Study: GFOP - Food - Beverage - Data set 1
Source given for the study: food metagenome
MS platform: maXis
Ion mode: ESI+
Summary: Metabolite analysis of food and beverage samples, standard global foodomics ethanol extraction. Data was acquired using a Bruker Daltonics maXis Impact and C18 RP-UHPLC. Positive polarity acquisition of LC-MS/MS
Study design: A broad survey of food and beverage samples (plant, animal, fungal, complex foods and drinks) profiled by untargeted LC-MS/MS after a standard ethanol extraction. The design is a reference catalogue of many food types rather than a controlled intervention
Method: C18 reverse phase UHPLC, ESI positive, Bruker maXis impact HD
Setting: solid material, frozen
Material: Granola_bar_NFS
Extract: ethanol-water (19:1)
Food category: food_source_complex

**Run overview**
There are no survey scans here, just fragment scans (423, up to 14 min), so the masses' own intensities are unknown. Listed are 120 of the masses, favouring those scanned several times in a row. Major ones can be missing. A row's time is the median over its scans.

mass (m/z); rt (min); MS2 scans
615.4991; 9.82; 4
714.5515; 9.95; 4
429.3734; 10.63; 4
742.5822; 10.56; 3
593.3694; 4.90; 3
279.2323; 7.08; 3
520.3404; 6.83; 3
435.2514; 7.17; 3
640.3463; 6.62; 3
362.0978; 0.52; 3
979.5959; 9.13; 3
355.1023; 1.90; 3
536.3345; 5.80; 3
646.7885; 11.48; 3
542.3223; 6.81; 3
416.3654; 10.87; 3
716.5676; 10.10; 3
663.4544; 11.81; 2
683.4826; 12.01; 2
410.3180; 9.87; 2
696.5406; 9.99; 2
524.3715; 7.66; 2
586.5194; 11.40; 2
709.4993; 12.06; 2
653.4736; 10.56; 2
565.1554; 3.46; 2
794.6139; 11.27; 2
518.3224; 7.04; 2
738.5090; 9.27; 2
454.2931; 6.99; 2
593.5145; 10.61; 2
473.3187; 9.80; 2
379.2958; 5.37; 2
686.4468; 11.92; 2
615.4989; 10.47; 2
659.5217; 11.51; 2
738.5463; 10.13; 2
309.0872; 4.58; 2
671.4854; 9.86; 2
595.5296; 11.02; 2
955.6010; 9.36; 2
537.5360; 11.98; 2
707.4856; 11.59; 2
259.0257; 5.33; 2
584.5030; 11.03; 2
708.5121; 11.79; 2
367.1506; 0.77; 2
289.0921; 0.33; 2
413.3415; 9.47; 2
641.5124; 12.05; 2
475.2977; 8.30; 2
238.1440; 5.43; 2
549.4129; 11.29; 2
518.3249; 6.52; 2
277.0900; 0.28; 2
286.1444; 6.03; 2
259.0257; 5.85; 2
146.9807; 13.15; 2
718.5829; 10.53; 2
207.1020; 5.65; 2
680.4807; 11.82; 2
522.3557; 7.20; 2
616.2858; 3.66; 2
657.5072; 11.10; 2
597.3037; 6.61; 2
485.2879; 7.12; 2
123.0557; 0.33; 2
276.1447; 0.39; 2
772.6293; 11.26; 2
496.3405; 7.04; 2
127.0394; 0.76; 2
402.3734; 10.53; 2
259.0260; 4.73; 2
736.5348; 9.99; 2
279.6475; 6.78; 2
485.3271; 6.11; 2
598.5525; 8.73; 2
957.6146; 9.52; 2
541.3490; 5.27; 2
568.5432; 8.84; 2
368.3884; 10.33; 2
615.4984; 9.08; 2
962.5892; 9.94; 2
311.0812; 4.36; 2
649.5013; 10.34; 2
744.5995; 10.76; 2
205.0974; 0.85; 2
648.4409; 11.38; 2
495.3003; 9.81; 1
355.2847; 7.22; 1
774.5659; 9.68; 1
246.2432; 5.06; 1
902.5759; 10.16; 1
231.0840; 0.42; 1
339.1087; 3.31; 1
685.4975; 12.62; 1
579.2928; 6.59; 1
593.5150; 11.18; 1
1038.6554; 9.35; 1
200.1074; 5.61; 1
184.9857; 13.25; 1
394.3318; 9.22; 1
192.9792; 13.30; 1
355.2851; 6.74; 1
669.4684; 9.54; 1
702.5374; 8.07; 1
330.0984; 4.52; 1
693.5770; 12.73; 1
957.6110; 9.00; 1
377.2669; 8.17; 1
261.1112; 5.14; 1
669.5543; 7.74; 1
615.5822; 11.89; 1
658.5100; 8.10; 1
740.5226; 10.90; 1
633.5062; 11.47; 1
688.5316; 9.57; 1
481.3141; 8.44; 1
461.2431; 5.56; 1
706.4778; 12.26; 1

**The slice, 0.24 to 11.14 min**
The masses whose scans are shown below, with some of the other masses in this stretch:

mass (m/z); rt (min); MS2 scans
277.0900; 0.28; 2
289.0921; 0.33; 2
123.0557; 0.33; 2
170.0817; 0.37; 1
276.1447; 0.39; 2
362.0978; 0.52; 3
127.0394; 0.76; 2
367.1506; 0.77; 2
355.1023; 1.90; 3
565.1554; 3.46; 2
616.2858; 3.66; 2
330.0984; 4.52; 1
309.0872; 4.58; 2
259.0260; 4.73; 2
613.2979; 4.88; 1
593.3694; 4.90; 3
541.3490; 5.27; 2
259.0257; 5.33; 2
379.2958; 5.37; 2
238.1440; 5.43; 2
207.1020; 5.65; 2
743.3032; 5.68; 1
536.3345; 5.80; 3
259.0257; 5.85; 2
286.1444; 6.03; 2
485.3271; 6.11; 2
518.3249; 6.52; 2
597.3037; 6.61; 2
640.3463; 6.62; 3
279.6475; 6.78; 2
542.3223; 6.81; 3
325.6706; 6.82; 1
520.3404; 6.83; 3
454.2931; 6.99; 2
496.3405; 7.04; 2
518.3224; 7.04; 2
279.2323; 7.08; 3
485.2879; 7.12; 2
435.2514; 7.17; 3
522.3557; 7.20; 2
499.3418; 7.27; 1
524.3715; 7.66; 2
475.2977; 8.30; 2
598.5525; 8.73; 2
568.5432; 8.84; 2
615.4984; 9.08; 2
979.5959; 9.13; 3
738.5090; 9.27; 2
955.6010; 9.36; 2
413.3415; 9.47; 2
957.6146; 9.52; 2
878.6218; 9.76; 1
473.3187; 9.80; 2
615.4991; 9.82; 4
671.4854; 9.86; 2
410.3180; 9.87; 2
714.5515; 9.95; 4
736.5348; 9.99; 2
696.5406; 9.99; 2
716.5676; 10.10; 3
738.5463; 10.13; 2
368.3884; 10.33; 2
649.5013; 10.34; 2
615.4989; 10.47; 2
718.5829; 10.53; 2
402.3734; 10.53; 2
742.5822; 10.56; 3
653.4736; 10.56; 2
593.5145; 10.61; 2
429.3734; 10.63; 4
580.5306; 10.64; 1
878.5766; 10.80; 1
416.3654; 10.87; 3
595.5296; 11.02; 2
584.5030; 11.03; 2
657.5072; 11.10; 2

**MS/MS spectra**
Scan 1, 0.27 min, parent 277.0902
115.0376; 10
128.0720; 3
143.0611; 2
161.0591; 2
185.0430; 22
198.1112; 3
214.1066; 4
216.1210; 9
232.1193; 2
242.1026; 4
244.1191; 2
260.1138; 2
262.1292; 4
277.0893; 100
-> C9H18NaO8+; most likely C9H18O8 as [M+Na]+. No structure assigned.
Ranked candidates for C9H18O8 [M+Na]+:
- OCC(O)COC1OC(CO)C(O)C(O)C1O (0.35)
- 2-(alpha-galactosyl)glycerol, OCC(CO)OC1OC(CO)C(O)C(O)C1O (0.20)
- OCC(CO)OC1(O)COC(CO)C(O)C1O (0.03)
- something else (0.42)
Annotated peaks:
- 115.0376 C3H8NaO3+
- 185.0430 C6H10NaO5+
- 277.0893 C9H18NaO8+ (precursor)

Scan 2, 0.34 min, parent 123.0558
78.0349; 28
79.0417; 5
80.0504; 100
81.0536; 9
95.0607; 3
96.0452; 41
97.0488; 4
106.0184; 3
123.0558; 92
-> Nicotinamide, NC(=O)c1cccnc1; C6H6N2O, [M+H]+. No standard was run. Likely class: Pyridines and derivatives.
Ranked candidates for C6H6N2O [M+H]+:
- Nicotinamide, NC(=O)c1cccnc1 (0.90)
- something else (0.10)
Annotated peaks:
- 78.0349 C5H4N+
- 80.0504 C5H6N+
- 96.0452 C5H6NO+
- 123.0558 C6H7N2O+ (precursor)

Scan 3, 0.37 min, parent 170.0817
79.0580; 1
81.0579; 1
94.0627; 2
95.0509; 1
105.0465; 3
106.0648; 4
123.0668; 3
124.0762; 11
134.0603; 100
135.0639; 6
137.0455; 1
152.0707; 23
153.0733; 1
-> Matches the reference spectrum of pyridoxine. Formula C8H11NO3, ion [M+H]+, structure Cc1ncc(CO)c(CO)c1O.
Annotated peaks:
- 106.0648 C7H8N+
- 124.0762 C7H10NO+
- 134.0603 C8H8NO+
- 152.0707 C8H10NO2+

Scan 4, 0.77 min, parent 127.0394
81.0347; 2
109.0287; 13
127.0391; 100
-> Composition C6H7O3+; not identified further.
Annotated peaks:
- 81.0347 C5H5O+
- 109.0287 C6H5O2+
- 127.0391 C6H7O3+ (precursor)

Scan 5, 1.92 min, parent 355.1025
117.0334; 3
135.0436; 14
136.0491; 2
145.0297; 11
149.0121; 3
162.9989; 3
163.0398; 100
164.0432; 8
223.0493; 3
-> Ion formula probably C16H19O9+. This ion alone may not settle the call.
Annotated peaks:
- 135.0436 C8H7O2+
- 145.0297 C9H5O2+
- 163.0398 C9H7O3+

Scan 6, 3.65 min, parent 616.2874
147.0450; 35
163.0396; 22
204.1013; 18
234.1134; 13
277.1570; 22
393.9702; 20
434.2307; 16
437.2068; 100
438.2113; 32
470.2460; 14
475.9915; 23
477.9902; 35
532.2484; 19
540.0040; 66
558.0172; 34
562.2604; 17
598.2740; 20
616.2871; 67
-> Formula: undetermined. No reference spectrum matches.

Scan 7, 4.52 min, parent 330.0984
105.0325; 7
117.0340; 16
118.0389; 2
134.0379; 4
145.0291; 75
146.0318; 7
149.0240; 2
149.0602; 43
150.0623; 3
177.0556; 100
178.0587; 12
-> Composition C17H16NO6+; not identified further.
Annotated peaks:
- 117.0340 C8H5O+
- 145.0291 C9H5O2+
- 149.0602 C9H9O2+
- 177.0556 C10H9O3+

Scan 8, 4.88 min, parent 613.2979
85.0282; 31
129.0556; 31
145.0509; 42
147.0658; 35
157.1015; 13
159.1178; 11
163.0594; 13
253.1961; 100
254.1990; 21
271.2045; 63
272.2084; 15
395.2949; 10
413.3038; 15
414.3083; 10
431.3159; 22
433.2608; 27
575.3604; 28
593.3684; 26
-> Small ions: 159.1178 C12H15+, 157.1015 C12H13+, 147.0658 C6H11O4+, 129.0556 C6H9O3+, 85.0282 C4H5O2+. Formula: undetermined. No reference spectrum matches.

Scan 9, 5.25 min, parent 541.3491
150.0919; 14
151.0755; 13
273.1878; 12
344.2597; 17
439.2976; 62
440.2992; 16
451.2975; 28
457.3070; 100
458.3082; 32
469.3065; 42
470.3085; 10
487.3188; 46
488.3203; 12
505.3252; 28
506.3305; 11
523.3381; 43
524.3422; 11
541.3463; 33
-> C28H49N2O8+; most likely C28H48N2O8 as [M+H]+. No structure assigned.
Annotated peaks:
- 150.0919 C9H12NO+
- 151.0755 C9H11O2+
- 344.2597 C22H34NO2+
- 439.2976 C27H39N2O3+
- 451.2975 C28H39N2O3+
- 457.3070 C27H41N2O4+
- 469.3065 C28H41N2O4+
- 487.3188 C28H43N2O5+
- 523.3381 C28H47N2O7+
- 541.3463 C28H49N2O8+ (precursor)

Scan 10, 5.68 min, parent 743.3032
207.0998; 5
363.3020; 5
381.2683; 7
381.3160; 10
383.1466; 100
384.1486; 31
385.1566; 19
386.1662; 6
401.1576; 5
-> Ion formula probably C40H48NaO12+.
Annotated peaks:
- 207.0998 C10H16NaO3+
- 381.3160 C27H41O+
- 383.1466 C20H24NaO6+
- 385.1566 C27H22NaO+
- 401.1576 C20H26NaO7+

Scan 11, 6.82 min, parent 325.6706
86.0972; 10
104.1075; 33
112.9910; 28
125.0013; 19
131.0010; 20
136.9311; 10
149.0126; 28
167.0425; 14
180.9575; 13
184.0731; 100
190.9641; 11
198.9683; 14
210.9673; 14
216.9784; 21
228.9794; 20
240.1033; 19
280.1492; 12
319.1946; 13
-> Small ions: 104.1075 C5H14NO+, 86.0972 C5H12N+. Possible markers: 104.1075 (choline). Formula: undetermined. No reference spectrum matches.

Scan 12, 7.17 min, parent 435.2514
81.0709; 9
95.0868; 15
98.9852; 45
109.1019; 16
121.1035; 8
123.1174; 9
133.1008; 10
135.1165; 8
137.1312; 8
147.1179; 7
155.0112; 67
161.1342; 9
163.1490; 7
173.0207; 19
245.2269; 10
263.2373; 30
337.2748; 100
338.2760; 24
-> C21H40O7P+; most likely C21H39O7P as [M+H]+. No structure assigned.
Annotated peaks:
- 81.0709 C6H9+
- 95.0868 C7H11+
- 98.9852 H4O4P+
- 109.1019 C8H13+
- 123.1174 C9H15+
- 133.1008 C10H13+
- 135.1165 C10H15+
- 147.1179 C11H15+
- 155.0112 C3H8O5P+
- 163.1490 C12H19+
- 173.0207 C3H10O6P+
- 245.2269 C18H29+
- 263.2373 C18H31O+
- 337.2748 C21H37O3+

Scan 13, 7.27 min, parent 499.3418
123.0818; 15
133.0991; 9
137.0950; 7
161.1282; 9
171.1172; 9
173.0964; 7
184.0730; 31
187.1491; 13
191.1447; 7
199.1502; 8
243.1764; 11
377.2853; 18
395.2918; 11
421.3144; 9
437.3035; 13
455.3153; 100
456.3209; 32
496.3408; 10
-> Small ions: 171.1172 C13H15+. Formula: undetermined. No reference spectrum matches.

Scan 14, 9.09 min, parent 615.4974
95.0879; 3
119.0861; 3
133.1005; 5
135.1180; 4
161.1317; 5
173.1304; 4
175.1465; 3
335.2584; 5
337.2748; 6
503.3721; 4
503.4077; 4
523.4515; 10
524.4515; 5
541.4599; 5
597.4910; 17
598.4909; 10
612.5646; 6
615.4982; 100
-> Ion formula probably C39H67O5+.

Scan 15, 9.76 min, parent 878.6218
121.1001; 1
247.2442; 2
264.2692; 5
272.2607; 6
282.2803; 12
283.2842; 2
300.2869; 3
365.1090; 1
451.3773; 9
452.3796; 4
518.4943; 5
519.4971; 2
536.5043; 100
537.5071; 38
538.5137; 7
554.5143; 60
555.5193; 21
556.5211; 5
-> A weak lead: Hex2Cer 34:1;O3, C46H87NO14, [M+H]+.
Annotated peaks:
- 264.2692 C18H34N+
- 282.2803 C18H36NO+
- 518.4943 C34H64NO2+
- 536.5043 C34H66NO3+
- 554.5143 C34H68NO4+

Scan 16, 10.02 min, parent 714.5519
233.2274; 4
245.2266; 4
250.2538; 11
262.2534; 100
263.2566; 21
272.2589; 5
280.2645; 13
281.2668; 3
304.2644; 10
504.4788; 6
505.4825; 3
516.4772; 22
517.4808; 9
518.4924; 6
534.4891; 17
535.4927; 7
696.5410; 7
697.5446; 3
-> A weak lead: HexCer 34:2;O3, C40H75NO9, [M+H]+.
Annotated peaks:
- 233.2274 C17H29+
- 245.2266 C18H29+
- 250.2538 C17H32N+
- 262.2534 C18H32N+
- 272.2589 C16H34NO2+
- 280.2645 C18H34NO+
- 304.2644 C20H34NO+
- 504.4788 C33H62NO2+
- 516.4772 C34H62NO2+
- 534.4891 C34H64NO3+
- 696.5410 C40H74NO8+

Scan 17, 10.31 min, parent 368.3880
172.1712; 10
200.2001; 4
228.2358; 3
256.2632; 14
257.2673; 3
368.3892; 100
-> Composition C24H50NO+; not identified further. A better scan would help confirm this.

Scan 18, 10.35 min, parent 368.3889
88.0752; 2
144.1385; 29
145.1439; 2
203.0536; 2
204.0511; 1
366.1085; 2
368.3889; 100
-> C24H50NO+; most likely C24H49NO as [M+H]+. No structure assigned.
Ranked candidates for C24H49NO [M+H]+:
- N-hexadecyloctanamide, CCCCCCCCCCCCCCCCNC(=O)CCCCCCC (0.45)
- something else (0.55)
Annotated peaks:
- 88.0752 C4H10NO+
- 144.1385 C8H18NO+
- 368.3889 C24H50NO+ (precursor)

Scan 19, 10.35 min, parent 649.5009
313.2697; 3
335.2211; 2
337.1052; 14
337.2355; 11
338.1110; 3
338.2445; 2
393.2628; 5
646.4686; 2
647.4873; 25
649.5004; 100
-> Ion formula probably C37H70NaO7+. A better scan would help confirm this.

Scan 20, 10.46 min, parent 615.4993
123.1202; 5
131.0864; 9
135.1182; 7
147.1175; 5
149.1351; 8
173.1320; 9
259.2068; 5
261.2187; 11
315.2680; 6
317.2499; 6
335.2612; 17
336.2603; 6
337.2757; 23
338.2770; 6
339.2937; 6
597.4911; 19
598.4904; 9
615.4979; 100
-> Composition C39H67O5+; not identified further. A better scan would help confirm this.

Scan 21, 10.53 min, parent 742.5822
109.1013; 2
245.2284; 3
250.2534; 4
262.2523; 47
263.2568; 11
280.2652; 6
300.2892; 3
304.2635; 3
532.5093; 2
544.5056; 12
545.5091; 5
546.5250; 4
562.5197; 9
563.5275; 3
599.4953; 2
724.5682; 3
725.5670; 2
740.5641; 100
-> Composition C42H80NO9+; not identified further.

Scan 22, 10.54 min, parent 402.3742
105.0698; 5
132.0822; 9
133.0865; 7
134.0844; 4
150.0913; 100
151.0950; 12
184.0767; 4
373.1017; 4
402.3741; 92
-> C27H48NO+; most likely C27H47NO as [M+H]+. No structure assigned.
Ranked candidates for C27H47NO [M+H]+:
- N-octadecyl-3-phenylpropanamide, CCCCCCCCCCCCCCCCCCNC(=O)CCc1ccccc1 (0.18)
- CCCCCCCCCCCCCCCCCCNC(=O)c1ccc(CC)cc1 (in silico) (0.11)
- something else (0.71)
Annotated peaks:
- 105.0698 C8H9+
- 150.0913 C9H12NO+
- 402.3741 C27H48NO+ (precursor)

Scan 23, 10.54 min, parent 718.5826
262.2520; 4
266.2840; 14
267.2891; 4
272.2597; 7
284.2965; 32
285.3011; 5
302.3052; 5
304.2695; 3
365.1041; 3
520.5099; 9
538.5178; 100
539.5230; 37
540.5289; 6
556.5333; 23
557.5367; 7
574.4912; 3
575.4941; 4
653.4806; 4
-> Composition C40H80NO9+; not identified further.

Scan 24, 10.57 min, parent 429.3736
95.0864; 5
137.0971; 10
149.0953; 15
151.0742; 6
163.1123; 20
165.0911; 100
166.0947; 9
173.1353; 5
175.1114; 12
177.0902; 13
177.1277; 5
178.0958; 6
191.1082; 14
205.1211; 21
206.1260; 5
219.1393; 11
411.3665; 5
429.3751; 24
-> Composition C29H49O2+; not identified further. A better scan would help confirm this.
Annotated peaks:
- 95.0864 C7H11+
- 137.0971 C9H13O+
- 163.1123 C11H15O+
- 165.0911 C10H13O2+
- 175.1114 C12H15O+
- 177.1277 C12H17O+
- 191.1082 C12H15O2+
- 219.1393 C14H19O2+
- 429.3751 C29H49O2+ (precursor)

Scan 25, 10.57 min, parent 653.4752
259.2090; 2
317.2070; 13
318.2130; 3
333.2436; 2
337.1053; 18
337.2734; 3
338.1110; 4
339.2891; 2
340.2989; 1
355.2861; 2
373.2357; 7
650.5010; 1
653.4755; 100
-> Ion formula probably C39H66NaO6+.

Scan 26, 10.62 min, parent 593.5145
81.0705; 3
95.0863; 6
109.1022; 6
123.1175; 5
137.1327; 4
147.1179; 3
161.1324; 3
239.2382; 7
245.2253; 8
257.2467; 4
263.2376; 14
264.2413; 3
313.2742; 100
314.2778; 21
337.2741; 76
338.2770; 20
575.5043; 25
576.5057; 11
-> Ion formula probably C37H69O5+.
Annotated peaks:
- 95.0863 C7H11+
- 109.1022 C8H13+
- 123.1175 C9H15+
- 137.1327 C10H17+
- 239.2382 C16H31O+
- 263.2376 C18H31O+
- 313.2742 C19H37O3+
- 337.2741 C21H37O3+
- 575.5043 C37H67O4+

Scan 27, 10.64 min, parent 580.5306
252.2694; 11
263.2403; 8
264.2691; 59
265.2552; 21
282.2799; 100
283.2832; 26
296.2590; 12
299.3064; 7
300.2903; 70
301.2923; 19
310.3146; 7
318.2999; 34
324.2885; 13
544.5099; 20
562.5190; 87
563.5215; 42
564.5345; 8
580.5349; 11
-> C36H70NO4+; most likely C36H69NO4 as [M+H]+. No structure assigned.
Annotated peaks:
- 252.2694 C17H34N+
- 264.2691 C18H34N+
- 282.2799 C18H36NO+
- 296.2590 C18H34NO2+
- 300.2903 C18H38NO2+
- 318.2999 C18H40NO3+
- 544.5099 C36H66NO2+
- 562.5190 C36H68NO3+
- 580.5349 C36H70NO4+ (precursor)

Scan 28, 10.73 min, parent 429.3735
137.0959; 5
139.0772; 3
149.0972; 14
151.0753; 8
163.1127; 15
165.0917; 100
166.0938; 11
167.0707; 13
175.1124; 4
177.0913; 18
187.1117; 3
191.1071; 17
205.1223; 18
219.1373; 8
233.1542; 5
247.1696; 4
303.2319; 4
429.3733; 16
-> Ion formula probably C29H49O2+.
Annotated peaks:
- 137.0959 C9H13O+
- 149.0972 C10H13O+
- 151.0753 C9H11O2+
- 163.1127 C11H15O+
- 165.0917 C10H13O2+
- 177.0913 C11H13O2+
- 191.1071 C12H15O2+
- 205.1223 C13H17O2+
- 233.1542 C15H21O2+
- 429.3733 C29H49O2+ (precursor)

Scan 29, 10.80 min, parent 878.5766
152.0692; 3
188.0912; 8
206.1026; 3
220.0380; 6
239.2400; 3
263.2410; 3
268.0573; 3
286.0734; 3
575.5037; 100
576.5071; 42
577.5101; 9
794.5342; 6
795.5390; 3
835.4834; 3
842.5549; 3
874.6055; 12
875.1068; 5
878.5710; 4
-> Composition C45H85NO13P+; not identified further. Likely class: Glycerophospholipids.
Annotated peaks:
- 220.0380 C7H11NO5P+
- 575.5037 C37H67O4+
- 794.5342 C44H77NO9P+
- 878.5710 C45H85NO13P+ (precursor)

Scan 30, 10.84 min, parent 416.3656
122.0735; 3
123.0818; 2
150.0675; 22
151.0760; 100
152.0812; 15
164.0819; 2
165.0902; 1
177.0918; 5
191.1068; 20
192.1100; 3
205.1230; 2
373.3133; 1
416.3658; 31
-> Ranked ion formulas (unconfirmed): C24H51NO2P+ 0.12. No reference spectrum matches.

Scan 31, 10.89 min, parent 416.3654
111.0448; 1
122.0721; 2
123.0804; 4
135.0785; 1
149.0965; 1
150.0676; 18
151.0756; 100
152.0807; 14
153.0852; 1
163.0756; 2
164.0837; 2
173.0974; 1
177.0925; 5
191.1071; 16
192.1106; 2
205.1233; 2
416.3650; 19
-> Ranked ion formulas (unconfirmed): C24H51NO2P+ 0.13. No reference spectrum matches.

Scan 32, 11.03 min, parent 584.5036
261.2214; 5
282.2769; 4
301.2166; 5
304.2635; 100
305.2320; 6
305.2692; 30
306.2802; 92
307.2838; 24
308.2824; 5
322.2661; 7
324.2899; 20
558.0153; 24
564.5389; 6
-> C38H66NO3+; most likely C38H65NO3 as [M+H]+. No structure assigned. Likely class: Fatty Acyls.
Ranked candidates for C38H65NO3 [M+H]+:
- CCC=CCC=CCC=CCCCCCCCC(=O)NCCOC(=O)CCCCCCCC=CCC=CCCCCC (in silico) (0.11)
- something else (0.89)
Annotated peaks:
- 261.2214 C18H29O+
- 301.2166 C20H29O2+
- 304.2635 C20H34NO+
- 306.2802 C20H36NO+
- 324.2899 C20H38NO2+

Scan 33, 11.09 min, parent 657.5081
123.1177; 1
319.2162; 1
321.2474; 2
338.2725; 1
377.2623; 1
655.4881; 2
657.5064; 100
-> Composition C39H70NaO6+; not identified further. A better scan would help confirm this.

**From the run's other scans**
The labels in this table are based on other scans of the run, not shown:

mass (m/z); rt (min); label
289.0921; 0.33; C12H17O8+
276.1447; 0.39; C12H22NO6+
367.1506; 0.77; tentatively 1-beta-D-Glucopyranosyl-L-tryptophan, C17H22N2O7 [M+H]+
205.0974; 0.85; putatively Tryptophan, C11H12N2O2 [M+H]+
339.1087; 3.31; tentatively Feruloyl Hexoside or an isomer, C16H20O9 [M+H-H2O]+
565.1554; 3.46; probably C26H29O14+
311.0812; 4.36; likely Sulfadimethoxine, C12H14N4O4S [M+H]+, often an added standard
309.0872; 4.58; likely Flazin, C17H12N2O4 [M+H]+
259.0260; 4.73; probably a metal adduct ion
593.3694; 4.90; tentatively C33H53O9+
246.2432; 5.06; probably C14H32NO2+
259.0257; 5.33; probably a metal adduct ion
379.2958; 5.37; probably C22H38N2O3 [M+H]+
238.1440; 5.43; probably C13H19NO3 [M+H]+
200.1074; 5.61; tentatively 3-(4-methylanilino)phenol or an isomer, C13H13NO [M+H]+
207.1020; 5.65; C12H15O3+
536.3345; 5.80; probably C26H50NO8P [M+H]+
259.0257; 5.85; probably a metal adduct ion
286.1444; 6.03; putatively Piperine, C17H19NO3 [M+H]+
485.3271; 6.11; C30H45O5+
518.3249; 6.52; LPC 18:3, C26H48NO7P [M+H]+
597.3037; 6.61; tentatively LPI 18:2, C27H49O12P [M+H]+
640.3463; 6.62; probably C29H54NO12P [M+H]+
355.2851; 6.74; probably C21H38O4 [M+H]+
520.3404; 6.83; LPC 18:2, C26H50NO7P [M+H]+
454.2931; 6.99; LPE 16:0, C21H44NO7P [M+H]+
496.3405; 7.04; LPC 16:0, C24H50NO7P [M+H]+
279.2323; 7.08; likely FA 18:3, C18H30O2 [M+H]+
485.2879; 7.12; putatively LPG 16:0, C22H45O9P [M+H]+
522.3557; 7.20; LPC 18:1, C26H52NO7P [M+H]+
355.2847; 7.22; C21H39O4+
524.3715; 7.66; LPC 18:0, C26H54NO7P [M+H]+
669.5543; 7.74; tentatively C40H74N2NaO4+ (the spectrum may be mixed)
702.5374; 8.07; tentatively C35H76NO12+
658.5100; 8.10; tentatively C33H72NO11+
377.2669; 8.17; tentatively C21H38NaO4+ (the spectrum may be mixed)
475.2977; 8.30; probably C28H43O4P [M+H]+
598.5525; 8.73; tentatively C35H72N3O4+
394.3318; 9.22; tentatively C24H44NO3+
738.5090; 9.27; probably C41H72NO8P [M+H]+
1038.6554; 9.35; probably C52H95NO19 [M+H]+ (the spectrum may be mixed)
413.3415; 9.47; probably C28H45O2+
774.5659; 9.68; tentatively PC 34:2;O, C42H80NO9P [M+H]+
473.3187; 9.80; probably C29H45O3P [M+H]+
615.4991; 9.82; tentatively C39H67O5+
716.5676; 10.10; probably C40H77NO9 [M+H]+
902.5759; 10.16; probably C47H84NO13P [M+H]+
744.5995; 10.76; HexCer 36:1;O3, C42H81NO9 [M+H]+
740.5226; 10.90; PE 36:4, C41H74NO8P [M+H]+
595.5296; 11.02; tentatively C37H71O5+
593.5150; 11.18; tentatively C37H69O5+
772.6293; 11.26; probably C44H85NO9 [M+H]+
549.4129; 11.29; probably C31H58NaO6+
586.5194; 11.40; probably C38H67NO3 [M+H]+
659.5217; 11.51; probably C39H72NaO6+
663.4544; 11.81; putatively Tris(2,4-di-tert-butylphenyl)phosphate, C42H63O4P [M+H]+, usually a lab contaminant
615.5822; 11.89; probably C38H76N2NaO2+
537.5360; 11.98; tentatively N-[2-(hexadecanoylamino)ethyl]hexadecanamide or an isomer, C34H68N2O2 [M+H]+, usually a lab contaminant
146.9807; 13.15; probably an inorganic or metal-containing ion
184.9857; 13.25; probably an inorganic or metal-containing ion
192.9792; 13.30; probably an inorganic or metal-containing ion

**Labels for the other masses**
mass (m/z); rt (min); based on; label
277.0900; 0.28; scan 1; probably C9H18O8 [M+Na]+
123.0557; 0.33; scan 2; Nicotinamide, C6H6N2O [M+H]+
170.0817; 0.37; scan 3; putatively pyridoxine, C8H11NO3 [M+H]+
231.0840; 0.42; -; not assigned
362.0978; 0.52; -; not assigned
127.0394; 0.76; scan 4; C6H7O3+
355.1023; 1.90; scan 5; tentatively C16H19O9+
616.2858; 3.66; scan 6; not assigned
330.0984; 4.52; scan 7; C17H16NO6+
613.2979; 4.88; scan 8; not assigned
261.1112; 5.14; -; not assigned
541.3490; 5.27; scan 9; probably C28H48N2O8 [M+H]+
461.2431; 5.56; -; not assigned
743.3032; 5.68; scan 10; tentatively C40H48NaO12+
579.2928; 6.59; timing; probably [M+H-H2O]+ of the molecule that gives 597.3037 (tentatively LPI 18:2)
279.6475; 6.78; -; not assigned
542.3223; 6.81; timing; probably [M+Na]+ of the molecule that gives 520.3404 (LPC 18:2)
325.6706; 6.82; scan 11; not assigned
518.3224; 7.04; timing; probably [M+Na]+ of the molecule that gives 496.3405 (LPC 16:0)
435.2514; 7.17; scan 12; probably C21H39O7P [M+H]+
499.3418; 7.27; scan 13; not assigned
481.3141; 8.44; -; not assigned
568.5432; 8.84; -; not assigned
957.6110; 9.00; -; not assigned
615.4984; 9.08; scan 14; tentatively C39H67O5+
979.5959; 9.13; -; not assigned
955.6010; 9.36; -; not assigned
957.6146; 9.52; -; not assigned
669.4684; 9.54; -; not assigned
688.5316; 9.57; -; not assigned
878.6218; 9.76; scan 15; tentatively Hex2Cer 34:1;O3, C46H87NO14 [M+H]+
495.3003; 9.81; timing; probably [M+Na]+ of the molecule that gives 473.3187 (C29H45O3P)
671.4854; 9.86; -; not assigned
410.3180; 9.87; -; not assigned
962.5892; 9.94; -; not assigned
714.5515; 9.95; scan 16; tentatively HexCer 34:2;O3, C40H75NO9 [M+H]+
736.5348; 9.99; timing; probably [M+Na]+ of the molecule that gives 714.5515 (tentatively HexCer 34:2;O3)
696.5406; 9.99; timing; probably [M+H-H2O]+ of the molecule that gives 714.5515 (tentatively HexCer 34:2;O3)
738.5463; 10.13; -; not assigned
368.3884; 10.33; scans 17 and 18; probably C24H49NO [M+H]+
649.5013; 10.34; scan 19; tentatively C37H70NaO7+
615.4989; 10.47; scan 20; probably C39H67O5+
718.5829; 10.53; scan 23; probably C40H80NO9+
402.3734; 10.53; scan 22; probably C27H47NO [M+H]+
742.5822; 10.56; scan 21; probably C42H80NO9+
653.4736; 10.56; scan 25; tentatively C39H66NaO6+
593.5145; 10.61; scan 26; tentatively C37H69O5+
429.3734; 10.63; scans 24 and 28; probably C29H49O2+
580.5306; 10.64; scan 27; probably C36H69NO4 [M+H]+
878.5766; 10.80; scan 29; C45H85NO13P+
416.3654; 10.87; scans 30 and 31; not assigned
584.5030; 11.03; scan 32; probably C38H65NO3 [M+H]+
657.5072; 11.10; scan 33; probably C39H70NaO6+
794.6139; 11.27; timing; probably [M+Na]+ of the molecule that gives 772.6293 (C44H85NO9)
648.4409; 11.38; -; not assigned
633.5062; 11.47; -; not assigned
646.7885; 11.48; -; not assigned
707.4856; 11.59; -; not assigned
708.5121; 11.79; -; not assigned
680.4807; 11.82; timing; probably [M+NH4]+ of the molecule that gives 663.4544 (putatively Tris(2,4-di-tert-butylphenyl)phosphate), usually a lab contaminant
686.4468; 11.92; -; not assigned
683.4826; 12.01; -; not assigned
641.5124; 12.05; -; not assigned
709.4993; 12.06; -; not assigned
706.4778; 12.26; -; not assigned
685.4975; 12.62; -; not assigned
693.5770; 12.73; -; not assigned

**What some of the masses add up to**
- At 6.61 min, 2 masses probably come from one molecule, tentatively LPI 18:2 (C27H49O12P): 597.3037 [M+H]+ and 579.2928 [M+H-H2O]+.
- At 6.83 min, 2 masses probably come from one molecule, LPC 18:2 (C26H50NO7P): 520.3404 [M+H]+ and 542.3223 [M+Na]+.
- At 7.04 min, 2 masses probably come from one molecule, LPC 16:0 (C24H50NO7P): 496.3405 [M+H]+ and 518.3224 [M+Na]+.
- At 9.80 min, 2 masses probably come from one molecule, C29H45O3P: 473.3187 [M+H]+ and 495.3003 [M+Na]+.
- At 9.95 min, 3 masses probably come from one molecule, tentatively HexCer 34:2;O3 (C40H75NO9): 714.5515 [M+H]+, 736.5348 [M+Na]+ and 696.5406 [M+H-H2O]+.
- At 11.26 min, 2 masses probably come from one molecule, C44H85NO9: 772.6293 [M+H]+ and 794.6139 [M+Na]+.
- At 11.81 min, 2 masses probably come from one molecule, putatively Tris(2,4-di-tert-butylphenyl)phosphate (C42H63O4P), usually a lab contaminant: 663.4544 [M+H]+ and 680.4807 [M+NH4]+.